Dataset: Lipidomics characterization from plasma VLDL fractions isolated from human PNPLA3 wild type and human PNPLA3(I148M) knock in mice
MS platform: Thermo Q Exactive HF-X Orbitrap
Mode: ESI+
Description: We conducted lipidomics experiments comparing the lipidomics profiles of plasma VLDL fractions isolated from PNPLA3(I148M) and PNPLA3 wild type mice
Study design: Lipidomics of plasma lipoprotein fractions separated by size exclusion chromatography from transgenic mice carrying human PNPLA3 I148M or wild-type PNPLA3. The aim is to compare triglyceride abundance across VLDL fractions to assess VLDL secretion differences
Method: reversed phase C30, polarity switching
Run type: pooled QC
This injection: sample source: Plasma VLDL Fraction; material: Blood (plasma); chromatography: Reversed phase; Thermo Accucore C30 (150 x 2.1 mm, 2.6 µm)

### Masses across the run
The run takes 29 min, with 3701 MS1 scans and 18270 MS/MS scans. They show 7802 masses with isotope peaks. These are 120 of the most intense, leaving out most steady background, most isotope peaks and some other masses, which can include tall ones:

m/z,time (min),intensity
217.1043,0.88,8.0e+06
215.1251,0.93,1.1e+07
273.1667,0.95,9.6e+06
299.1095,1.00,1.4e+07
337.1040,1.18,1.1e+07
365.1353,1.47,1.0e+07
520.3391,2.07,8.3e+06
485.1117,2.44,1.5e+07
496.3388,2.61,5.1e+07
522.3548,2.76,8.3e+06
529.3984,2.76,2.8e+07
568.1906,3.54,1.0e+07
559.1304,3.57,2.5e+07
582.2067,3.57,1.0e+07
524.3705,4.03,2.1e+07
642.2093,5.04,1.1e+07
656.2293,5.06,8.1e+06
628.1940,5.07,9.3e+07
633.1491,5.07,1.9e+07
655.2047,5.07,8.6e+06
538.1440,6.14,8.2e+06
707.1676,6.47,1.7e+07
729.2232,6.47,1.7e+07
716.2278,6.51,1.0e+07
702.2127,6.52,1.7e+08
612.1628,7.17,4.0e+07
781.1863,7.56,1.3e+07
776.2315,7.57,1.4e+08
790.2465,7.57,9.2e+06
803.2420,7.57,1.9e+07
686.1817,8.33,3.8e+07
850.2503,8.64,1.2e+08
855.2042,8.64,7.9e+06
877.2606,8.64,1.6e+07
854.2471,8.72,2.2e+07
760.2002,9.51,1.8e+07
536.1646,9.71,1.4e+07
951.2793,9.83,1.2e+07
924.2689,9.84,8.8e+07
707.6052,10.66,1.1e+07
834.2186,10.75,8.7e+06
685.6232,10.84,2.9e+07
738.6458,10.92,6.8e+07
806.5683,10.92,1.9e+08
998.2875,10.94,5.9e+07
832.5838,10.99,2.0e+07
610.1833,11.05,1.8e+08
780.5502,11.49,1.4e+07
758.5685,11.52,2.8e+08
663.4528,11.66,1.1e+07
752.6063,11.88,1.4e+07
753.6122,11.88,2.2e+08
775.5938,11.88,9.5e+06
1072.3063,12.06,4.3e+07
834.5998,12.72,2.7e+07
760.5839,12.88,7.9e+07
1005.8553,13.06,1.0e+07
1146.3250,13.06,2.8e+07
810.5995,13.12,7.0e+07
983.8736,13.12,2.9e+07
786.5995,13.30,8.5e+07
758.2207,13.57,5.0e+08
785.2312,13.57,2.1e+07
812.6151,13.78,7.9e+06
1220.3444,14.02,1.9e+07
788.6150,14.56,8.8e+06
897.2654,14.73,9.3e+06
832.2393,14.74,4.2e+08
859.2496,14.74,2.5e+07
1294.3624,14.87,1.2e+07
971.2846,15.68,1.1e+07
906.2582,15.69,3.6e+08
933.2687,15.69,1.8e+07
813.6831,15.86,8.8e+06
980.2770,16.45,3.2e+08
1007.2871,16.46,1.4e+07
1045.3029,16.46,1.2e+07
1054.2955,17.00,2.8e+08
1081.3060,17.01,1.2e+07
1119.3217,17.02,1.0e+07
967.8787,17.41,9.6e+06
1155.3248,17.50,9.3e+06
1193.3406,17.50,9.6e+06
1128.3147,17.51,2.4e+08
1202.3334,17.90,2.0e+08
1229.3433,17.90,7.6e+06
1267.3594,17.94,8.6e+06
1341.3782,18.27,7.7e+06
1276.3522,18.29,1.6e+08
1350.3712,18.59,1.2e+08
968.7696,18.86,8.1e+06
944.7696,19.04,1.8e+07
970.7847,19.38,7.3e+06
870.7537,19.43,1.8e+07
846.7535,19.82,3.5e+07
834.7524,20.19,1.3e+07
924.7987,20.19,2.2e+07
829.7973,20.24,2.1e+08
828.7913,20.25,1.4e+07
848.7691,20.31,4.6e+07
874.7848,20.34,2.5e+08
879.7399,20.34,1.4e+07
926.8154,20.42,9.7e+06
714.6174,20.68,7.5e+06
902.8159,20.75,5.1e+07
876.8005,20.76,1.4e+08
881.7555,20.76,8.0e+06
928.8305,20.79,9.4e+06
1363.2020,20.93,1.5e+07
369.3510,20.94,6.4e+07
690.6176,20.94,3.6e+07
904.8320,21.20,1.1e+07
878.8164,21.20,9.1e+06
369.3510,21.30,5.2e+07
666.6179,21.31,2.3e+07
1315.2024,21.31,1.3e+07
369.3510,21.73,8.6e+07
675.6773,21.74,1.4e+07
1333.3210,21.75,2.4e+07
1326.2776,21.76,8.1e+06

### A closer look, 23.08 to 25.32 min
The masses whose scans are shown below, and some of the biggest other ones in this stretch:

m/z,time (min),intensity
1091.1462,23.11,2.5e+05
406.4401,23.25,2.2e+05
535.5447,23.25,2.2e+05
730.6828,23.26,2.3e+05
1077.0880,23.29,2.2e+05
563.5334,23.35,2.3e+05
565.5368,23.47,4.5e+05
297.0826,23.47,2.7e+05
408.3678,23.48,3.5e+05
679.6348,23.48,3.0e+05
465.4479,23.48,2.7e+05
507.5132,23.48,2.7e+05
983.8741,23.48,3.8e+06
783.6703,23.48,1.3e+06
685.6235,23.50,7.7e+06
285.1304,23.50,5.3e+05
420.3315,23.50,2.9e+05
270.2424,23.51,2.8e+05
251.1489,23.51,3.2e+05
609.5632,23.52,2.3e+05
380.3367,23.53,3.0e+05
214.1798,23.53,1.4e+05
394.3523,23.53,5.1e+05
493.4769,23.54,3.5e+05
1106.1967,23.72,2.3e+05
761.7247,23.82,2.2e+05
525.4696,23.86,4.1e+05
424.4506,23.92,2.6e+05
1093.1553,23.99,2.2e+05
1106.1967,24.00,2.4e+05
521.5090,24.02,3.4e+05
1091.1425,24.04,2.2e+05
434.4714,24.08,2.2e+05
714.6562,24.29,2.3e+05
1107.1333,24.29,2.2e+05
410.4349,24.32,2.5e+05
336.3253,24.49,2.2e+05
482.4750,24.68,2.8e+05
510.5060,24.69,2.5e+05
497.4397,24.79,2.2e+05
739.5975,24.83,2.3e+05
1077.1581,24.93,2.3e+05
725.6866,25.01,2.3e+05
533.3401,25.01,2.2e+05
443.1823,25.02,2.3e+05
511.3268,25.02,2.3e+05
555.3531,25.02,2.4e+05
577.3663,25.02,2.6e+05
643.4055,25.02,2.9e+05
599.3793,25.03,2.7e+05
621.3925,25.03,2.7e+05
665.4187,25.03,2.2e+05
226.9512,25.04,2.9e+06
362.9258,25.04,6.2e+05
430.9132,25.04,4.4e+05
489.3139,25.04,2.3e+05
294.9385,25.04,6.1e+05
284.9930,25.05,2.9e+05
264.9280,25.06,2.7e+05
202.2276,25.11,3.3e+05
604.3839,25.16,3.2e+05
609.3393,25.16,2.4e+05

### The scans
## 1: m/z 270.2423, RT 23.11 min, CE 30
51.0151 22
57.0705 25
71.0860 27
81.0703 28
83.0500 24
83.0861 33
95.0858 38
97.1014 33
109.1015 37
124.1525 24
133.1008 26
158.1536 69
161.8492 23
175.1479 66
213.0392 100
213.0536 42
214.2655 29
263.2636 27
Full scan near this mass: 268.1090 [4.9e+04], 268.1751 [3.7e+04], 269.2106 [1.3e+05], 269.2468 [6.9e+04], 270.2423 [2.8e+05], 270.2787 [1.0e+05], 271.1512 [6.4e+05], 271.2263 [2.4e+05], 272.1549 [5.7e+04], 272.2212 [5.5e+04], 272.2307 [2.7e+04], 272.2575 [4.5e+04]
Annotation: Ion formula probably C16H32NO2+.
Peak formulas, by exact mass:
  57.0705: C4H9+
  71.0860: C5H11+
  81.0703: C6H9+
  83.0500: C5H7O+
  83.0861: C6H11+
  95.0858: C7H11+
  97.1014: C7H13+
  109.1015: C8H13+
  133.1008: C10H13+
  158.1536: C9H20NO+
  175.1479: C13H19+

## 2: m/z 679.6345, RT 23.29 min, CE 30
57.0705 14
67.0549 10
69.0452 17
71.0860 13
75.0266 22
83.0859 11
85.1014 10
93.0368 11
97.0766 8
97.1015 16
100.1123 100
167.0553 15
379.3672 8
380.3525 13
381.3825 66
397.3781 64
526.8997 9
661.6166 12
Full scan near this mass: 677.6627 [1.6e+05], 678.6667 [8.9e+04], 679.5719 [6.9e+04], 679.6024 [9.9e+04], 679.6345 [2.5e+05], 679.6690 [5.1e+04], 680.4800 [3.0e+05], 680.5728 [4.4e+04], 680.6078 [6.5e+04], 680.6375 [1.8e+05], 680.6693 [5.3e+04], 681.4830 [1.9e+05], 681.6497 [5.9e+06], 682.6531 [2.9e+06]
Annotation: Composition C42H83N2O4+; not identified further.
Peak formulas, by exact mass:
  57.0705: C4H9+
  67.0549: C5H7+
  69.0452: C3H5N2+
  71.0860: C5H11+
  83.0859: C6H11+
  85.1014: C6H13+
  97.0766: C5H9N2+
  97.1015: C7H13+
  100.1123: C6H14N+
  380.3525: C24H46NO2+
  397.3781: C24H49N2O2+

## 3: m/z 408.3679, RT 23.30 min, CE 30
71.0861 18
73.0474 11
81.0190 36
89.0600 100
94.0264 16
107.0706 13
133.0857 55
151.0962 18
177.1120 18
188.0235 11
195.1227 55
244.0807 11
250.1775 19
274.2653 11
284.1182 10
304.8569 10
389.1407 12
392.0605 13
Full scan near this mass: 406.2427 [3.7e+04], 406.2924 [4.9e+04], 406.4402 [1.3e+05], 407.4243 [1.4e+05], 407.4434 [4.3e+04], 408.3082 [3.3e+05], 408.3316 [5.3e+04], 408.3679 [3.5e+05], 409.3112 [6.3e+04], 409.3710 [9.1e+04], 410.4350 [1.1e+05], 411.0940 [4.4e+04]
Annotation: Ion formula probably C22H50NO5+. The call may need more than this one scan. The spectrum may be mixed.
Chance of each structure for C22H46O5 [M+NH4]+:
  2-[2-[2-(2-tetradecoxyethoxy)ethoxy]ethoxy]ethanol, CCCCCCCCCCCCCCOCCOCCOCCOCCO 0.19
  none of these 0.81
Peak formulas, by exact mass:
  71.0861: C5H11+
  107.0706: C4H11O3+
  151.0962: C6H15O4+
  195.1227: C8H19O5+
  274.2653: C20H34+•

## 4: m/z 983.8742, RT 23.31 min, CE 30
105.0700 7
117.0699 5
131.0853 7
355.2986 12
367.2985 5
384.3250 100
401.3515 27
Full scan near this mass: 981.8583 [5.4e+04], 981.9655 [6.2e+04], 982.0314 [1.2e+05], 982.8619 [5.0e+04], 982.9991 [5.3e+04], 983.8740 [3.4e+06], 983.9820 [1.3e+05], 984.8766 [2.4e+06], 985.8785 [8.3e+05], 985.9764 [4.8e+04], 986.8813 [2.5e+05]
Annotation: By mass alone: 131.0853 C10H11+, 117.0699 C9H9+, 105.0700 C8H9+. Formula: undetermined. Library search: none.

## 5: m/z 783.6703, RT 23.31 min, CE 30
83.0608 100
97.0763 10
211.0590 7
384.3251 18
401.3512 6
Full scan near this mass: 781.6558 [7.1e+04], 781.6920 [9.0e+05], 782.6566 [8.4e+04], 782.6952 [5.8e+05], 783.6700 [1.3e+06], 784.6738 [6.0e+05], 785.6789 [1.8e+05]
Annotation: By mass alone: 97.0763 C5H9N2+, 83.0608 C4H7N2+. Formula: undetermined. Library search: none.

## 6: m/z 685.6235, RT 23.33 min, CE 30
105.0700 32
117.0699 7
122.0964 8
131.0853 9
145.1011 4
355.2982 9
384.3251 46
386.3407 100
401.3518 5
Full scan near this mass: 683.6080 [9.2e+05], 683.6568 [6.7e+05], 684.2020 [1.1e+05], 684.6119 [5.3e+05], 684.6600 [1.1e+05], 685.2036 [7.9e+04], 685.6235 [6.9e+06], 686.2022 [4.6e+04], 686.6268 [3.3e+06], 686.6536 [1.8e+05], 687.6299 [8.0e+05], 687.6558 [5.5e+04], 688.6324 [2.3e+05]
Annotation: Ion formula probably C44H81N2O3+.

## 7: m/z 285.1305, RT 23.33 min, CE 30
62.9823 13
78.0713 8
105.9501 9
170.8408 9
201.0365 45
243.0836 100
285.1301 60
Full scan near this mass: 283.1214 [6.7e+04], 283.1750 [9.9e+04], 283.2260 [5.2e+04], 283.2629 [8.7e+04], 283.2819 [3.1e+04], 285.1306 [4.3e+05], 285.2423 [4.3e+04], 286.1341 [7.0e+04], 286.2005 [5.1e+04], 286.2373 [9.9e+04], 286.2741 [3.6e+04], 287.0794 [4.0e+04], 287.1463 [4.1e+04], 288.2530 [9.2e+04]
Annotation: Neutral losses: C3H6 to 243.0836. Candidate ion formulas, none certain: C18H21OS+ 0.28. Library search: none.

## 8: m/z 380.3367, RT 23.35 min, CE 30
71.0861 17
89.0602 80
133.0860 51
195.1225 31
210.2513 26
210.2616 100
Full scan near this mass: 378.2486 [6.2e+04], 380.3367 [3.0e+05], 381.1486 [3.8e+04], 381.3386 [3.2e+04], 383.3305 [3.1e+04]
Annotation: Ion formula probably C20H46NO5+.
Peak formulas, by exact mass:
  71.0861: C5H11+
  195.1225: C8H19O5+

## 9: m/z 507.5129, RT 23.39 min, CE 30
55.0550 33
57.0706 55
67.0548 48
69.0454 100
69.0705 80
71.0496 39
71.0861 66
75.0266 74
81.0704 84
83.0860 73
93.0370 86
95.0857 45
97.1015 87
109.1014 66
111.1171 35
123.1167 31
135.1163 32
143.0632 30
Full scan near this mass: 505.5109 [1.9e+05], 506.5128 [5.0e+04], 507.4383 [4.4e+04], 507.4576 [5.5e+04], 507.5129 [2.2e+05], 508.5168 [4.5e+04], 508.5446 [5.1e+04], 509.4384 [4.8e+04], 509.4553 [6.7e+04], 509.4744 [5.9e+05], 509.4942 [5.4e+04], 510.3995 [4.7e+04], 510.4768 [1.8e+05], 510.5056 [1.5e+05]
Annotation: By mass alone: 123.1167 C9H15+, 111.1171 C8H15+, 109.1014 C8H13+, 97.1015 C7H13+, 95.0857 C7H11+, 83.0860 C6H11+, 81.0704 C6H9+, 71.0861 C5H11+, 71.0496 C4H7O+, 67.0548 C5H7+. Formula: undetermined. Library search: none.

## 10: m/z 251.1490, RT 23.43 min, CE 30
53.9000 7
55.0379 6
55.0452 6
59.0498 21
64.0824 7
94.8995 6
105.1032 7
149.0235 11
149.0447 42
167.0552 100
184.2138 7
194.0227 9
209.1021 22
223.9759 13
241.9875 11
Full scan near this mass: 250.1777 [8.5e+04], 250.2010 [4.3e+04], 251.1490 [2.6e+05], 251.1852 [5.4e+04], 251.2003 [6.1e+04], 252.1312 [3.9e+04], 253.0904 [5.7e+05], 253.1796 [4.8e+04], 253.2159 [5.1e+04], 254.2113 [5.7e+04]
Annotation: Reads as siloxane background ion.

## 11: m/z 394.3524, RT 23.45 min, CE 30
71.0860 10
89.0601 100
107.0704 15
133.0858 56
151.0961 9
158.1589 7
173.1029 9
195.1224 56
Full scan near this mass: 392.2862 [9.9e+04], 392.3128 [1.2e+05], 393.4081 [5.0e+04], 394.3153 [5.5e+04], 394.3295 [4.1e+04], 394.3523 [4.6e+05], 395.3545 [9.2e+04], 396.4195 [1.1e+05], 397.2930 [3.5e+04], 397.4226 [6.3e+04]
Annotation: C21H48NO5+; most likely C21H44O5 as [M+NH4]+. No structure assigned.
Chance of each structure for C21H44O5 [M+NH4]+:
  2-[2-[2-(2-tridecoxyethoxy)ethoxy]ethoxy]ethanol, CCCCCCCCCCCCCOCCOCCOCCOCCO 0.09
  2-[2-[2-(2-tridecan-7-yloxyethoxy)ethoxy]ethoxy]ethanol, CCCCCCC(CCCCCC)OCCOCCOCCOCCO 0.06
  CCCCCCCCCCCC(C)OCCOCCOCCOCCO (in silico) 0.04
  none of these 0.81
Peak formulas, by exact mass:
  71.0860: C5H11+
  107.0704: C4H11O3+
  151.0961: C6H15O4+
  195.1224: C8H19O5+

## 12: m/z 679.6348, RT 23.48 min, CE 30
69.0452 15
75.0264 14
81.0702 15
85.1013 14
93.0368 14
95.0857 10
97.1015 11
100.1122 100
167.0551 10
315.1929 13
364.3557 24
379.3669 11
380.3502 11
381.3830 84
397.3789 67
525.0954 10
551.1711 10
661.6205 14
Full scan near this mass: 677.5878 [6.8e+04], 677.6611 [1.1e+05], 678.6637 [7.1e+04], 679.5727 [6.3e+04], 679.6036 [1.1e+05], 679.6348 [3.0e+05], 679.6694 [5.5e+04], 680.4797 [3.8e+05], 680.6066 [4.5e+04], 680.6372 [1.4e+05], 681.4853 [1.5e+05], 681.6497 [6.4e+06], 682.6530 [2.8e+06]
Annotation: Composition C42H83N2O4+; not identified further.
Peak formulas, by exact mass:
  69.0452: C3H5N2+
  81.0702: C6H9+
  85.1013: C6H13+
  95.0857: C7H11+
  97.1015: C7H13+
  100.1122: C6H14N+
  397.3789: C24H49N2O2+

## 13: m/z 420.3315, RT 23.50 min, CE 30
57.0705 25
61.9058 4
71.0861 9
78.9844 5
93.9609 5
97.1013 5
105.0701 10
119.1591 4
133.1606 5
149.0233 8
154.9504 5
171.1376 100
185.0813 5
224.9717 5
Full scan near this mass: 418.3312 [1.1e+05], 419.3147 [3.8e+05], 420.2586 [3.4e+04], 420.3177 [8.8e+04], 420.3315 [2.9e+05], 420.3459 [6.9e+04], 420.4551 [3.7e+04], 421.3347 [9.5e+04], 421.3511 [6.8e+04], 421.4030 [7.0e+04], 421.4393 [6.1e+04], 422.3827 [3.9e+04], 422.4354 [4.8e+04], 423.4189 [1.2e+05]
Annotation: C22H46NO6+; most likely C22H42O6 as [M+NH4]+. No structure assigned.
Chance of each structure for C22H42O6 [M+NH4]+:
  Triethylene glycol bis(2-ethylhexanoate), CCCCC(CC)C(=O)OCCOCCOCCOC(=O)C(CC)CCCC 0.22
  none of these 0.78
Peak formulas, by exact mass:
  57.0705: C4H9+
  71.0861: C5H11+
  97.1013: C7H13+
  105.0701: C8H9+
  171.1376: C10H19O2+
  185.0813: C9H13O4+

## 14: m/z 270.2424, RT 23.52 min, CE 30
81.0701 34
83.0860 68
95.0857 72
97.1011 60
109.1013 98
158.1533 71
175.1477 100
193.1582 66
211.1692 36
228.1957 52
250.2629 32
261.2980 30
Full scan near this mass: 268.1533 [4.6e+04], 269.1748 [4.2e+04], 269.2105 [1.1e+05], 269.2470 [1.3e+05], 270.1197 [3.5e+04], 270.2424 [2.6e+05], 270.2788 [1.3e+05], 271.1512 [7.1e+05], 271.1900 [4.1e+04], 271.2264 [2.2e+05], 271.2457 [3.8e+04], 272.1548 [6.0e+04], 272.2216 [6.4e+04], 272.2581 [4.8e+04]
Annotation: Composition C16H32NO2+; not identified further.
Peak formulas, by exact mass:
  81.0701: C6H9+
  83.0860: C6H11+
  95.0857: C7H11+
  97.1011: C7H13+
  109.1013: C8H13+
  158.1533: C9H20NO+
  175.1477: C13H19+
  193.1582: C13H21O+
  211.1692: C13H23O2+ (loss of C3H9N)
  228.1957: C13H26NO2+ (loss of C3H6)

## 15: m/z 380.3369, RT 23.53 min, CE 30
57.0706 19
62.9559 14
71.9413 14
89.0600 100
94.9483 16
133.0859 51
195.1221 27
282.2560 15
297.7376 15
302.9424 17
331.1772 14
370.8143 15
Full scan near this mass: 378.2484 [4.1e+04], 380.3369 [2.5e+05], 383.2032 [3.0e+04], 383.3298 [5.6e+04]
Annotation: Likely 3,6,9,12-Tetraoxatetracosan-1-ol, CCCCCCCCCCCCOCCOCCOCCOCCO or a close isomer (C20H42O5, [M+NH4]+).
Peak formulas, by exact mass:
  57.0706: C4H9+
  195.1221: C8H19O5+

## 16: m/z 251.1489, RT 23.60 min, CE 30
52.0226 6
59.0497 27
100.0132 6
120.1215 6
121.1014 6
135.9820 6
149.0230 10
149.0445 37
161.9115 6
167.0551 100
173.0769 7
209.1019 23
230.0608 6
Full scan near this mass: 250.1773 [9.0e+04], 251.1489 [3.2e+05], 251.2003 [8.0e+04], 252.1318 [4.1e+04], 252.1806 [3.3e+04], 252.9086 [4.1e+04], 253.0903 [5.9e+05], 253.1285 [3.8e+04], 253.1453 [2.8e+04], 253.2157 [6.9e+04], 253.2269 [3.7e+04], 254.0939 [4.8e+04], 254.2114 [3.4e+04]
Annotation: Reads as siloxane background ion.

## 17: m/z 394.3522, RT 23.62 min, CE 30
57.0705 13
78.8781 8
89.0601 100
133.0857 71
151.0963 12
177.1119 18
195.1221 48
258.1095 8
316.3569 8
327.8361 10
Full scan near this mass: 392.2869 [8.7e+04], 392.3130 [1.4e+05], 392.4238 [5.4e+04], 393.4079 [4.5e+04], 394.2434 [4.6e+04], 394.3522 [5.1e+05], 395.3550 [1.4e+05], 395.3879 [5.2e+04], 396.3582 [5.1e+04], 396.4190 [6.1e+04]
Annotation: C21H48NO5+; most likely C21H44O5 as [M+NH4]+. No structure assigned.
Chance of each structure for C21H44O5 [M+NH4]+:
  2-[2-[2-(2-tridecoxyethoxy)ethoxy]ethoxy]ethanol, CCCCCCCCCCCCCOCCOCCOCCOCCO 0.09
  2-[2-[2-(2-tridecan-7-yloxyethoxy)ethoxy]ethoxy]ethanol, CCCCCCC(CCCCCC)OCCOCCOCCOCCO 0.06
  CCCCCCCCCCCC(C)OCCOCCOCCOCCO (in silico) 0.04
  none of these 0.81
Peak formulas, by exact mass:
  57.0705: C4H9+
  151.0963: C6H15O4+
  195.1221: C8H19O5+

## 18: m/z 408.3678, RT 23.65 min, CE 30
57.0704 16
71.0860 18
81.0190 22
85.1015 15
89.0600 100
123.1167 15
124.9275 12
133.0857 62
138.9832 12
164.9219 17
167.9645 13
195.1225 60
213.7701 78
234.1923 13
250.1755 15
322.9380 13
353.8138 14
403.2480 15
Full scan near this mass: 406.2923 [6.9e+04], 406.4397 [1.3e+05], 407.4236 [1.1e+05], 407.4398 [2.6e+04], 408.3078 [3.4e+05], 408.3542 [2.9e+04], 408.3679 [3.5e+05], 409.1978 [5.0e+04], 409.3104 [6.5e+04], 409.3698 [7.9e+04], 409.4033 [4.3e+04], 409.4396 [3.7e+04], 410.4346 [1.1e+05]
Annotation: Ion formula probably C22H50NO5+. The spectrum may be mixed.
Chance of each structure for C22H46O5 [M+NH4]+:
  2-[2-[2-(2-tetradecoxyethoxy)ethoxy]ethoxy]ethanol, CCCCCCCCCCCCCCOCCOCCOCCOCCO 0.38
  none of these 0.62
Peak formulas, by exact mass:
  57.0704: C4H9+
  71.0860: C5H11+
  85.1015: C6H13+
  123.1167: C9H15+
  195.1225: C8H19O5+

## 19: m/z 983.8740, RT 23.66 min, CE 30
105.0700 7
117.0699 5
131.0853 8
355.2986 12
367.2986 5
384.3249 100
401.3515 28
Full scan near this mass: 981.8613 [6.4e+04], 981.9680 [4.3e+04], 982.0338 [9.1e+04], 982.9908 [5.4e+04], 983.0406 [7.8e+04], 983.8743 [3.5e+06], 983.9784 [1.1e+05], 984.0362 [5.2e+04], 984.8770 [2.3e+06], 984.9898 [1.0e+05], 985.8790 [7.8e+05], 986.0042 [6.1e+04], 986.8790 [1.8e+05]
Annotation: By mass alone: 131.0853 C10H11+, 105.0700 C8H9+. Formula: undetermined. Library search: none.

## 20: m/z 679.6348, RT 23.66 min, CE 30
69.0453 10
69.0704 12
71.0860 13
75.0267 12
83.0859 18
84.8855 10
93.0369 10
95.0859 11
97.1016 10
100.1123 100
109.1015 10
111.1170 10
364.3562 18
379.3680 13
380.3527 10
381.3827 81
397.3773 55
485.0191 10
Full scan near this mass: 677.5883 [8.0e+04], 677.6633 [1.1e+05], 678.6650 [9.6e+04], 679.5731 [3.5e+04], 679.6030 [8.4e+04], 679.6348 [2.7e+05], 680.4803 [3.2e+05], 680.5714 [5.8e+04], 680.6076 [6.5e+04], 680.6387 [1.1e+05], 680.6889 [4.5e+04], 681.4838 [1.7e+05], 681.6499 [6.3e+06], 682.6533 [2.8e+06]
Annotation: Composition C42H83N2O4+; not identified further.
Peak formulas, by exact mass:
  69.0453: C3H5N2+
  69.0704: C5H9+
  71.0860: C5H11+
  83.0859: C6H11+
  95.0859: C7H11+
  97.1016: C7H13+
  100.1123: C6H14N+
  109.1015: C8H13+
  111.1170: C8H15+
  379.3680: C24H47N2O+
  380.3527: C24H46NO2+

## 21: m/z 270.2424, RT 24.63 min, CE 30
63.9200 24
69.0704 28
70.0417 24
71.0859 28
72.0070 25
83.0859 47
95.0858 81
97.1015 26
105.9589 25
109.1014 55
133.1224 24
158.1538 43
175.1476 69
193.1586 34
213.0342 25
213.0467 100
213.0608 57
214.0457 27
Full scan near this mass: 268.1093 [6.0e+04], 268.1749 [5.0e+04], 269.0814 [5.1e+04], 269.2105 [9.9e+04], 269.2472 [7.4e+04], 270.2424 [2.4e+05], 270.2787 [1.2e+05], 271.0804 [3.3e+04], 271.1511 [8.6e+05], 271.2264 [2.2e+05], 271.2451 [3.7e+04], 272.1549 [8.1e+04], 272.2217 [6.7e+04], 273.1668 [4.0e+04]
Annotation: Composition C16H32NO2+; not identified further.
Chance of each structure for C16H28O2 [M+NH4]+:
  Cioteronel, CCC(CCCCC1CCC2CC(=O)CC12)OC 0.28
  none of these 0.72
Peak formulas, by exact mass:
  69.0704: C5H9+
  71.0859: C5H11+
  83.0859: C6H11+
  95.0858: C7H11+
  97.1015: C7H13+
  109.1014: C8H13+
  133.1224: C7H17O2+
  158.1538: C9H20NO+
  175.1476: C13H19+
  193.1586: C13H21O+

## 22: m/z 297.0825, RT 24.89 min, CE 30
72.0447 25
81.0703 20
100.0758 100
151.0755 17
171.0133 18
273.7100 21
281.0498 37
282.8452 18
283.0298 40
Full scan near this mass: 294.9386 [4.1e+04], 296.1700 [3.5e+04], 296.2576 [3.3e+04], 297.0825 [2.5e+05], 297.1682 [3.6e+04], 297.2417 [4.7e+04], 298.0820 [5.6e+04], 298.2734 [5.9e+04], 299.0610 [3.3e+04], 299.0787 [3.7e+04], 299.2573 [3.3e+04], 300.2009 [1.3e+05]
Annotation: By mass alone: 100.0758 C5H10NO+, 81.0703 C6H9+, 72.0447 C3H6NO+. Formula: undetermined. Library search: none.

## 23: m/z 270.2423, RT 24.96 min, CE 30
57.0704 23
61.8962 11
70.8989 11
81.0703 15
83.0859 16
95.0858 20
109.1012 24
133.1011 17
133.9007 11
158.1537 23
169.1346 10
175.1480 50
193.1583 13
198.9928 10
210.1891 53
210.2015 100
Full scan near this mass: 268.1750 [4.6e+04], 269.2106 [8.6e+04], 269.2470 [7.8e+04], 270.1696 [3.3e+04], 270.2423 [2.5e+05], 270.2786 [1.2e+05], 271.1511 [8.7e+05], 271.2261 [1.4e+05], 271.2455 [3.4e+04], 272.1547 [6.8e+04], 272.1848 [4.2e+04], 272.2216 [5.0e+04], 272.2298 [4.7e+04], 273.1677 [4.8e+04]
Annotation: Composition C16H32NO2+; not identified further.

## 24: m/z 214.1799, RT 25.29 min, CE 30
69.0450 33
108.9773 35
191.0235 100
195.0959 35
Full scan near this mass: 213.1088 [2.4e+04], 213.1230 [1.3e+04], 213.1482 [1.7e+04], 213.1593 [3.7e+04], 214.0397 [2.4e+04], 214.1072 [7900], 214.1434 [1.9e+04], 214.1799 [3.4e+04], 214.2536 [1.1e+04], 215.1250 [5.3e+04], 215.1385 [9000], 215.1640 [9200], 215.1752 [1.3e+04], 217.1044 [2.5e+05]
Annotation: Ion formula probably C12H24NO2+. Some main peaks are unassigned, so the spectrum may be mixed. The spectrum may be mixed.

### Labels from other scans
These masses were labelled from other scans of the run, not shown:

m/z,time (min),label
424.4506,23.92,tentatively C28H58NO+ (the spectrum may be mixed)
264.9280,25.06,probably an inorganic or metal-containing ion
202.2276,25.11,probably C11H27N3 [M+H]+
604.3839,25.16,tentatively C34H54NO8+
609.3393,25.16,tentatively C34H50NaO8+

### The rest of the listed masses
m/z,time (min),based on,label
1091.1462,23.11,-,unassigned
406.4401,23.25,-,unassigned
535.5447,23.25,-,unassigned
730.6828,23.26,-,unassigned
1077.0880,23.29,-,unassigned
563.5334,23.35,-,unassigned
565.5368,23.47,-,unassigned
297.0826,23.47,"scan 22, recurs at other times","unassigned (perhaps background, or a peak's tail)"
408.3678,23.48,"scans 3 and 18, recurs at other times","tentatively C22H50NO5+ (the spectrum may be mixed) (perhaps background, or a peak's tail)"
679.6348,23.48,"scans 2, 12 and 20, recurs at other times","C42H83N2O4+ (perhaps background, or a peak's tail)"
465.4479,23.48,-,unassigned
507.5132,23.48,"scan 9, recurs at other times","unassigned (perhaps background, or a peak's tail)"
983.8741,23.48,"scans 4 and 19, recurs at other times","unassigned (perhaps background, or a peak's tail)"
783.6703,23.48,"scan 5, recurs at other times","unassigned (perhaps background, or a peak's tail)"
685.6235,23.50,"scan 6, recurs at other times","tentatively C44H81N2O3+ (perhaps background, or a peak's tail)"
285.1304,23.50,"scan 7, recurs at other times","unassigned (perhaps background, or a peak's tail)"
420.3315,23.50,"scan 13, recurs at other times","probably C22H42O6 [M+NH4]+ (perhaps background, or a peak's tail)"
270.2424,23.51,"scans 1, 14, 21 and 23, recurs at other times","tentatively C16H32NO2+ (perhaps background, or a peak's tail)"
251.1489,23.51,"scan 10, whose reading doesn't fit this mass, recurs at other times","unassigned (perhaps background, or a peak's tail)"
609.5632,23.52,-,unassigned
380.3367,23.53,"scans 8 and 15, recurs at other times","likely 3,6,9,12-Tetraoxatetracosan-1-ol or an isomer, C20H42O5 [M+NH4]+, usually a lab contaminant (perhaps background, or a peak's tail)"
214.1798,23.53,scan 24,tentatively C12H24NO2+ (the spectrum may be mixed)
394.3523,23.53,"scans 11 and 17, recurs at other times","probably C21H44O5 [M+NH4]+ (perhaps background, or a peak's tail)"
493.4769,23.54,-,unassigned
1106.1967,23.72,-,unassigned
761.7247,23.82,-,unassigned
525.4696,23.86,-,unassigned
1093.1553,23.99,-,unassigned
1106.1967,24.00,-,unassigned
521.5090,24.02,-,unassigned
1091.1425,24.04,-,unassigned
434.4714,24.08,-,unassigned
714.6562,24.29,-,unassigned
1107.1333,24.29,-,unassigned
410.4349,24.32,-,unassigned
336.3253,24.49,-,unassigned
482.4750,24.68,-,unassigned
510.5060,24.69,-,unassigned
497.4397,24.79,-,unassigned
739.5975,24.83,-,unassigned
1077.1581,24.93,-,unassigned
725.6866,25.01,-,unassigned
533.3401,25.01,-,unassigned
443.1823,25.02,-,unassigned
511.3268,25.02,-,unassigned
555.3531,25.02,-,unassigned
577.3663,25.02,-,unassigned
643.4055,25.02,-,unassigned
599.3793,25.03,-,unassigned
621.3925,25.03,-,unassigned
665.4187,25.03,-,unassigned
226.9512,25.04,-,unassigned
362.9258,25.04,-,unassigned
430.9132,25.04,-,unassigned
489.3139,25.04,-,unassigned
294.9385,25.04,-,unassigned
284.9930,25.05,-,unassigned